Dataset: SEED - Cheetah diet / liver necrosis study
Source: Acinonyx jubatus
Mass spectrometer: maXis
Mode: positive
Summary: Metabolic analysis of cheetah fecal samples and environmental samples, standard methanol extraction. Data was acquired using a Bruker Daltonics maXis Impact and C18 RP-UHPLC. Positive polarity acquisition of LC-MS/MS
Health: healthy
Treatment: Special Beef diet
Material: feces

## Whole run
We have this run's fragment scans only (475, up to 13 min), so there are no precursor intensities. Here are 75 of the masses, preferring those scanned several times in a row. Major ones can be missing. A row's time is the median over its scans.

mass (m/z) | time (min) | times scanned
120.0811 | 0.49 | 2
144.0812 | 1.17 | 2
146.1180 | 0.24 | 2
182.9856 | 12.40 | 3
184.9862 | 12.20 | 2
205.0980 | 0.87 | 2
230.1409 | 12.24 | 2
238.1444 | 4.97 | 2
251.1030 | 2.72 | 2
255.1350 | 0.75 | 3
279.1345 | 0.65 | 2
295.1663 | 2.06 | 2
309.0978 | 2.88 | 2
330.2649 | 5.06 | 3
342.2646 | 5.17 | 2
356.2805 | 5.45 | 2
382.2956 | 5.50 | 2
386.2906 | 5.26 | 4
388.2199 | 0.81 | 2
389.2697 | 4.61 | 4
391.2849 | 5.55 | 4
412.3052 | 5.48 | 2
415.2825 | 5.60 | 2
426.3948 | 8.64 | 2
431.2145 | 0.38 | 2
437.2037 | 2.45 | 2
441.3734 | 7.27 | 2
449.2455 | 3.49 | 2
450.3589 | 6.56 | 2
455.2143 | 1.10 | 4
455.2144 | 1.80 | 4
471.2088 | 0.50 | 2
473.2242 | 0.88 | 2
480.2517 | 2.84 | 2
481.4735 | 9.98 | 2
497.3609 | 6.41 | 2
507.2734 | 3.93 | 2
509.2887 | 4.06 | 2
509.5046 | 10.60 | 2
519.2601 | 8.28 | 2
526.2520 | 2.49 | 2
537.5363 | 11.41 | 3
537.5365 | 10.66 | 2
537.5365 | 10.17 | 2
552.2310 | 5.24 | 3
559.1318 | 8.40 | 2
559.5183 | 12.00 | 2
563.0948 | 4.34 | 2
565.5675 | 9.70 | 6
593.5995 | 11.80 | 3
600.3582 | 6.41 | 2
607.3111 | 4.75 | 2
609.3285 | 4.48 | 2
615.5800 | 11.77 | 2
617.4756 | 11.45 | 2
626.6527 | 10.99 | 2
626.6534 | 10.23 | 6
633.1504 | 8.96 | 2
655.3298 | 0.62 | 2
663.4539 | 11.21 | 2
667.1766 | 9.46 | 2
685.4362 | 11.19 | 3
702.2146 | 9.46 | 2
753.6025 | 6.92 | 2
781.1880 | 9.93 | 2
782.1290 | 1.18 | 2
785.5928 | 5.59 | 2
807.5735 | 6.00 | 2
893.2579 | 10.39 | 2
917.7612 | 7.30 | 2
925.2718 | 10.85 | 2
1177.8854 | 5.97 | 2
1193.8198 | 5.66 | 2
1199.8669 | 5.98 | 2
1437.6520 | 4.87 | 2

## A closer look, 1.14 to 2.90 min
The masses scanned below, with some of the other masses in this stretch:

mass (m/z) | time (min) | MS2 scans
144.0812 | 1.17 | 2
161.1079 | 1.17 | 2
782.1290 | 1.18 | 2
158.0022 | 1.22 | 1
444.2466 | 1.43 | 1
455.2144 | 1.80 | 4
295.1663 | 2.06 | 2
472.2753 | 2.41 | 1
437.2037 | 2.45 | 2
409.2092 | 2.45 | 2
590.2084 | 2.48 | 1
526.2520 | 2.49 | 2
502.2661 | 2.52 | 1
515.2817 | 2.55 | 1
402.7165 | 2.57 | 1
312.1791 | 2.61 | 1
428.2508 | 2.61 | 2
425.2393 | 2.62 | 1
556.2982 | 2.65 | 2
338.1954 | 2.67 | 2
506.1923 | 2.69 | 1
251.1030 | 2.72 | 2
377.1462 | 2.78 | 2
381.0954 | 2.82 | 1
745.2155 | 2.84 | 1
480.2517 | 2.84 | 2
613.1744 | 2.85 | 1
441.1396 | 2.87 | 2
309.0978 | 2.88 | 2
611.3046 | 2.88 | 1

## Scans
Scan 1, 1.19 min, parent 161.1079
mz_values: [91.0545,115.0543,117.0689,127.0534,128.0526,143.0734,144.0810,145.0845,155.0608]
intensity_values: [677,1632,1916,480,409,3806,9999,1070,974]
Likely Tryptamine, NCCc1c[nH]c2ccccc12 (C10H12N2, [M+H]+). (p = 0.83). Class: Indoles and derivatives.
Peak formulas, by exact mass:
  144.0810 = C10H10N+ (loss of NH3)
  143.0734 = C10H9N+•
  115.0543 = C9H7+ (loss of CH6N2)
  91.0545 = C7H7+ (loss of C3H6N2)
Possible structures for C10H12N2 [M+H]+ (probability):
  Tryptamine, NCCc1c[nH]c2ccccc12, p=0.83
  something else, p=0.17

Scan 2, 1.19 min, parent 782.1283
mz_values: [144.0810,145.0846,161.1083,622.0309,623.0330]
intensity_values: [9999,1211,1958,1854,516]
Small ions: 161.1083 C10H13N2+, 144.0810 C10H10N+. No confident formula. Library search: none.

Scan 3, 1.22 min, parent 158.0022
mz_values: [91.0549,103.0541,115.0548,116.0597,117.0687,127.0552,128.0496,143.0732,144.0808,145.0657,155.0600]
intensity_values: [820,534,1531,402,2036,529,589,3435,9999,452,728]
No confident formula. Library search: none.

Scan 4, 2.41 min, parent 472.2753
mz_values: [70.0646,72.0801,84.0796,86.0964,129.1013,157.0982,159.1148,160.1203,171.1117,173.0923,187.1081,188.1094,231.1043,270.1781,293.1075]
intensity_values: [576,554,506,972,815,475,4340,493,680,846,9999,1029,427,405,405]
Tentative composition C21H38N5O7+. (p = 0.53).
Peak formulas, by exact mass:
  270.1781 = C8H24N5O5+
  187.1081 = C8H15N2O3+
  173.0923 = C7H13N2O3+
  157.0982 = C7H13N2O2+
  86.0964 = C5H12N+
  72.0801 = C4H10N+
  70.0646 = C4H8N+

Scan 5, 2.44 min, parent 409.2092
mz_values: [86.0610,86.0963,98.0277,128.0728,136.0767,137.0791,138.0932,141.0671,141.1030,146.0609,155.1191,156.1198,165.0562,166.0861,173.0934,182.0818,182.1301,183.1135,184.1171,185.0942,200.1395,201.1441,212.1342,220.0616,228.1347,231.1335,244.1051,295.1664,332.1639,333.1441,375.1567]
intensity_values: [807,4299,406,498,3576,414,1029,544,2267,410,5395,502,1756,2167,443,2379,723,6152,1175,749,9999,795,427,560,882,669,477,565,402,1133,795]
Tentatively Asn-Leu-Tyr, CC(C)CC(NC(=O)C(N)CC(N)=O)C(=O)NC(Cc1ccc(O)cc1)C(=O)O or a related isomer (C19H28N4O6, [M+H]+). (p = 0.52).
Peak formulas, by exact mass:
  333.1441 = C17H21N2O5+ (loss of C2H8N2O)
  295.1664 = C15H23N2O4+
  231.1335 = C10H19N2O4+
  228.1347 = C10H18N3O3+
  220.0616 = C11H10NO4+
  200.1395 = C9H18N3O2+
  183.1135 = C9H15N2O2+
  182.1301 = C9H16N3O+
  182.0818 = C9H12NO3+
  173.0934 = C7H13N2O3+
  166.0861 = C9H12NO2+
  155.1191 = C8H15N2O+
  146.0609 = C9H8NO+
  141.1030 = C7H13N2O+
  141.0671 = C6H9N2O2+
  136.0767 = C8H10NO+
  86.0963 = C5H12N+
  86.0610 = C4H8NO+
Possible structures for C19H28N4O6 [M+H]+ (probability):
  Asn-Leu-Tyr, CC(C)CC(NC(=O)C(N)CC(N)=O)C(=O)NC(Cc1ccc(O)cc1)C(=O)O, p=0.42
  Asn-Ile-Tyr, CCC(C)C(NC(=O)C(N)CC(N)=O)C(=O)NC(Cc1ccc(O)cc1)C(=O)O, p=0.10
  something else, p=0.48

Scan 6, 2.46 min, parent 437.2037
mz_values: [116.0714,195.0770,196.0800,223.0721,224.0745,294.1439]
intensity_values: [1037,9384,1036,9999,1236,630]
Tentative composition C20H29N4O7+. (p = 0.58).
Peak formulas, by exact mass:
  223.0721 = C10H11N2O4+
  195.0770 = C9H11N2O3+
  116.0714 = C5H10NO2+

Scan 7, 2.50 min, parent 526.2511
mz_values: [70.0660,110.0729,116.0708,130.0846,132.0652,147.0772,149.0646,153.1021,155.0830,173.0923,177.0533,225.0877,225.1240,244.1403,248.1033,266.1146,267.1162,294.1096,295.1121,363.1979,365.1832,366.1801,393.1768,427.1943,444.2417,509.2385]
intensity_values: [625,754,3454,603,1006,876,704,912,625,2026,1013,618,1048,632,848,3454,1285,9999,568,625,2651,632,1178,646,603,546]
Small ions: 173.0923 C7H13N2O3+, 132.0652 C5H10NO3+, 116.0708 C5H10NO2+, 70.0660 C4H8N+. No confident formula. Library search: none.

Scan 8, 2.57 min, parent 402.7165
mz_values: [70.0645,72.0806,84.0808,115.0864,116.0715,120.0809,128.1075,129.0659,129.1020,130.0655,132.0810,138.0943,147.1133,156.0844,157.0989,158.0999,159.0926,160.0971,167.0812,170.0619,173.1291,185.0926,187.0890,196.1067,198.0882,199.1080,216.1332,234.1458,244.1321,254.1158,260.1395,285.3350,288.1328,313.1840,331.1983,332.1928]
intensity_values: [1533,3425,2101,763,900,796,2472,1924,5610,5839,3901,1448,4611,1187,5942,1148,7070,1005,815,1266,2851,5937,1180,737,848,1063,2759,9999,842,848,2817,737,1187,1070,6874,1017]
Small ions: 173.1291 C8H17N2O2+, 159.0926 C10H11N2+, 147.1133 C6H15N2O2+, 132.0810 C9H10N+, 130.0655 C9H8N+, 129.0659 C5H9N2O2+, 128.1075 C7H14NO+, 120.0809 C8H10N+, 116.0715 C5H10NO2+, 115.0864 C5H11N2O+, 84.0808 C5H10N+, 72.0806 C4H10N+, 70.0645 C4H8N+. Often a marker: 159.0926 (tryptophan immonium), 130.0655 (indole methylene), 84.0808 (lysine or pipecolate immonium); isomers are possible. No confident formula. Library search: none.

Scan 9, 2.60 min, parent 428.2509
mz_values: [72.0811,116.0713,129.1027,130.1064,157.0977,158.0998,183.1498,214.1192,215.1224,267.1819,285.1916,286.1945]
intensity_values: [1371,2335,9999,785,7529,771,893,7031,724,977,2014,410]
Tentatively CC(C)C(NC(=O)CN)C(=O)NCC(=O)NC(C(=O)N1CCCC1C(=O)O)C(C)C or a related isomer (C19H33N5O6, [M+H]+). (p = 0.61). Class: Polypeptides.
Peak formulas, by exact mass:
  285.1916 = C13H25N4O3+
  214.1192 = C9H16N3O3+
  183.1498 = C10H19N2O+
  157.0977 = C7H13N2O2+
  129.1027 = C6H13N2O+
  116.0713 = C5H10NO2+
  72.0811 = C4H10N+

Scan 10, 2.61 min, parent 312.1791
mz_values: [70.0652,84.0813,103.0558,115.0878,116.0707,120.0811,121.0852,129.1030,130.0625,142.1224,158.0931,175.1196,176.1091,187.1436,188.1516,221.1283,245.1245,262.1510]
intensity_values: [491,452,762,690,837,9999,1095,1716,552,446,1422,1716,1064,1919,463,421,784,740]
Small ions: 129.1030 C6H13N2O+, 120.0811 C8H10N+, 116.0707 C5H10NO2+, 115.0878 C5H11N2O+. Often a marker: 120.0811 (phenylalanine immonium); isomers are possible. No confident formula. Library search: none.

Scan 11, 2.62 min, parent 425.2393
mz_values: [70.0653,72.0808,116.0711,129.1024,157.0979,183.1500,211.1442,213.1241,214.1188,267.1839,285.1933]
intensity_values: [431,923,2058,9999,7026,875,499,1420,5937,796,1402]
Tentative composition C20H33N4O6+. (p = 0.59).
Peak formulas, by exact mass:
  285.1933 = C13H25N4O3+
  214.1188 = C9H16N3O3+
  213.1241 = C10H17N2O3+
  211.1442 = C11H19N2O2+
  183.1500 = C10H19N2O+
  157.0979 = C7H13N2O2+
  129.1024 = C6H13N2O+
  116.0711 = C5H10NO2+
  72.0808 = C4H10N+
  70.0653 = C4H8N+
Possible structures (probability):
  Pro-Pro, O=C(O)C1CCCN1C(=O)C1CCCN1 as [2M+H]+, p=0.13
  CC(C)CC(NC(=O)C(C)NC=O)C(=O)N1CCCC1C(=O)N1CCCC1C(=O)O as [M+H]+ (in silico), p=0.07
  something else, p=0.80

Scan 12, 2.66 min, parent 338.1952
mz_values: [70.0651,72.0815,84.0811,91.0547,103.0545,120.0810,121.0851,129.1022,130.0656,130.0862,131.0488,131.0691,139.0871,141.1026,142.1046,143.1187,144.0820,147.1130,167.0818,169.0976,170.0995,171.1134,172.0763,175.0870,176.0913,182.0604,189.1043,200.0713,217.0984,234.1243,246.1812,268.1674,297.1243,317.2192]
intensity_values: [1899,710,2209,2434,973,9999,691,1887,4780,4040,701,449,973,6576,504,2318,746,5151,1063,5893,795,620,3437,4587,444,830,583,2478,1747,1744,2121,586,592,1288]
Tentative composition C16H29NNaO5+. This ion alone may not settle the call.

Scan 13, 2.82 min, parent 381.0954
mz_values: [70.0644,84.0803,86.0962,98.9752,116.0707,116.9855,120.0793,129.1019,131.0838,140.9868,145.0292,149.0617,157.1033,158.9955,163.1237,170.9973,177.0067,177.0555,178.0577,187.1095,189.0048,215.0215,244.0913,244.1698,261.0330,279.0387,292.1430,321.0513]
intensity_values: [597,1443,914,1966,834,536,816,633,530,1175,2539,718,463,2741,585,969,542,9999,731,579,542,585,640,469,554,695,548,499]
Small ions: 163.1237 C10H15N2+, 116.0707 C5H10NO2+, 86.0962 C5H12N+, 84.0803 C5H10N+. No confident formula. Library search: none.

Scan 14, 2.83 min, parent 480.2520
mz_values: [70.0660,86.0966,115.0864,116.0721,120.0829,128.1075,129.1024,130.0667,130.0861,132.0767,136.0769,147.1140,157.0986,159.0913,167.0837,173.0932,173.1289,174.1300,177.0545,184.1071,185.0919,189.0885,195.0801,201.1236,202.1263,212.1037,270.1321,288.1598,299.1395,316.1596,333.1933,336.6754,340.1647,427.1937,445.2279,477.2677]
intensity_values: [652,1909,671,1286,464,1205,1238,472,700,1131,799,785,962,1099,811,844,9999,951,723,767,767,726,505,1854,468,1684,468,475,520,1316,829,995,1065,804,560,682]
Small ions: 136.0769 C8H10NO+, 128.1075 C7H14NO+, 115.0864 C5H11N2O+, 86.0966 C5H12N+, 70.0660 C4H8N+. Often a marker: 86.0966 (leucine or isoleucine immonium); isomers are possible. No confident formula. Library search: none.

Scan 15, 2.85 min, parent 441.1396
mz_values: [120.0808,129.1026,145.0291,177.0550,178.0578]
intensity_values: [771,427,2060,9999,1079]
Tentative composition C20H25O11+. (p = 0.70).
Peak formulas, by exact mass:
  177.0550 = C10H9O3+
  145.0291 = C9H5O2+
Possible structures for C20H26O12 [M+H-H2O]+ (probability):
  COc1cc(C=CC(=O)OC2C(OCC3OC(O)C(O)C3O)OC(CO)C2O)ccc1O, p=0.07
  COc1cc(C=CC(=O)OC2C(OCC(O)C(O)C(O)C=O)OC(CO)C2O)ccc1O, p=0.05
  COc1cc(C=CC(=O)OCC2OC(OC3C(O)COC(O)C3O)C(O)C2O)ccc1O, p=0.04
  COc1cc(C=CC(=O)OCC2OC(O)C(OC3OCC(O)C(O)C3O)C2O)ccc1O, p=0.04
  2'-(E)-Feruloyl-3-(arabinosylxylose), COc1cc(C=CC(=O)OC2C(OC3C(O)COC(O)C3O)OC(CO)C2O)ccc1O, p=0.03
  something else, p=0.77

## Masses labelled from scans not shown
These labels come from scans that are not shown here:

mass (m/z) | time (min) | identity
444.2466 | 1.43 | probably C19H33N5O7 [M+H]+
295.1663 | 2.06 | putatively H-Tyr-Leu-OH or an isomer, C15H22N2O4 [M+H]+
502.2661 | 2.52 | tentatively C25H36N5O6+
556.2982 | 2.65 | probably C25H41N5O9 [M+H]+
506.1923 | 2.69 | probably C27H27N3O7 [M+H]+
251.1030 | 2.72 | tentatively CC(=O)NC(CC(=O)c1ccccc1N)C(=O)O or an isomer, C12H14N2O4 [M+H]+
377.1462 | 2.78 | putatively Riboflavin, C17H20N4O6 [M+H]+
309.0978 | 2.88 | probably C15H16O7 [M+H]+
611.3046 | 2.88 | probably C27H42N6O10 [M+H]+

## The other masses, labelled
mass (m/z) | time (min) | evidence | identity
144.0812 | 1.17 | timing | probably [M+H-NH3]+ of the molecule that gives 161.1079 (likely Tryptamine)
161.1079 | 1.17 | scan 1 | likely Tryptamine, C10H12N2 [M+H]+
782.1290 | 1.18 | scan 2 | not assigned
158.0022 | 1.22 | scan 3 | not assigned
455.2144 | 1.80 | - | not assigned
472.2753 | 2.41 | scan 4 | tentatively C21H38N5O7+
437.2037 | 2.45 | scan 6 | tentatively C20H29N4O7+
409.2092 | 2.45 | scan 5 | tentatively Asn-Leu-Tyr or an isomer, C19H28N4O6 [M+H]+
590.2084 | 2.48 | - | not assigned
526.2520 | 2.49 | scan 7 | not assigned
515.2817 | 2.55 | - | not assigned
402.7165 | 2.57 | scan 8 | not assigned
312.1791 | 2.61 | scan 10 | not assigned
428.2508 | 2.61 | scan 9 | tentatively CC(C)C(NC(=O)CN)C(=O)NCC(=O)NC(C(=O)N1CCCC1C(=O)O)C(C)C or an isomer, C19H33N5O6 [M+H]+
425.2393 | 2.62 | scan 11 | tentatively C20H33N4O6+
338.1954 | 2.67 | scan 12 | tentatively C16H29NNaO5+
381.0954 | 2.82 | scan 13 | not assigned
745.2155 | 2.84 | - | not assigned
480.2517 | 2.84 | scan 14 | not assigned
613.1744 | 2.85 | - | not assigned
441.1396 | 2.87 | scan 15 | tentatively C20H25O11+

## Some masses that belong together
- At 1.17 min, 2 masses probably come from one molecule, likely Tryptamine (C10H12N2): 161.1079 [M+H]+ and 144.0812 [M+H-NH3]+.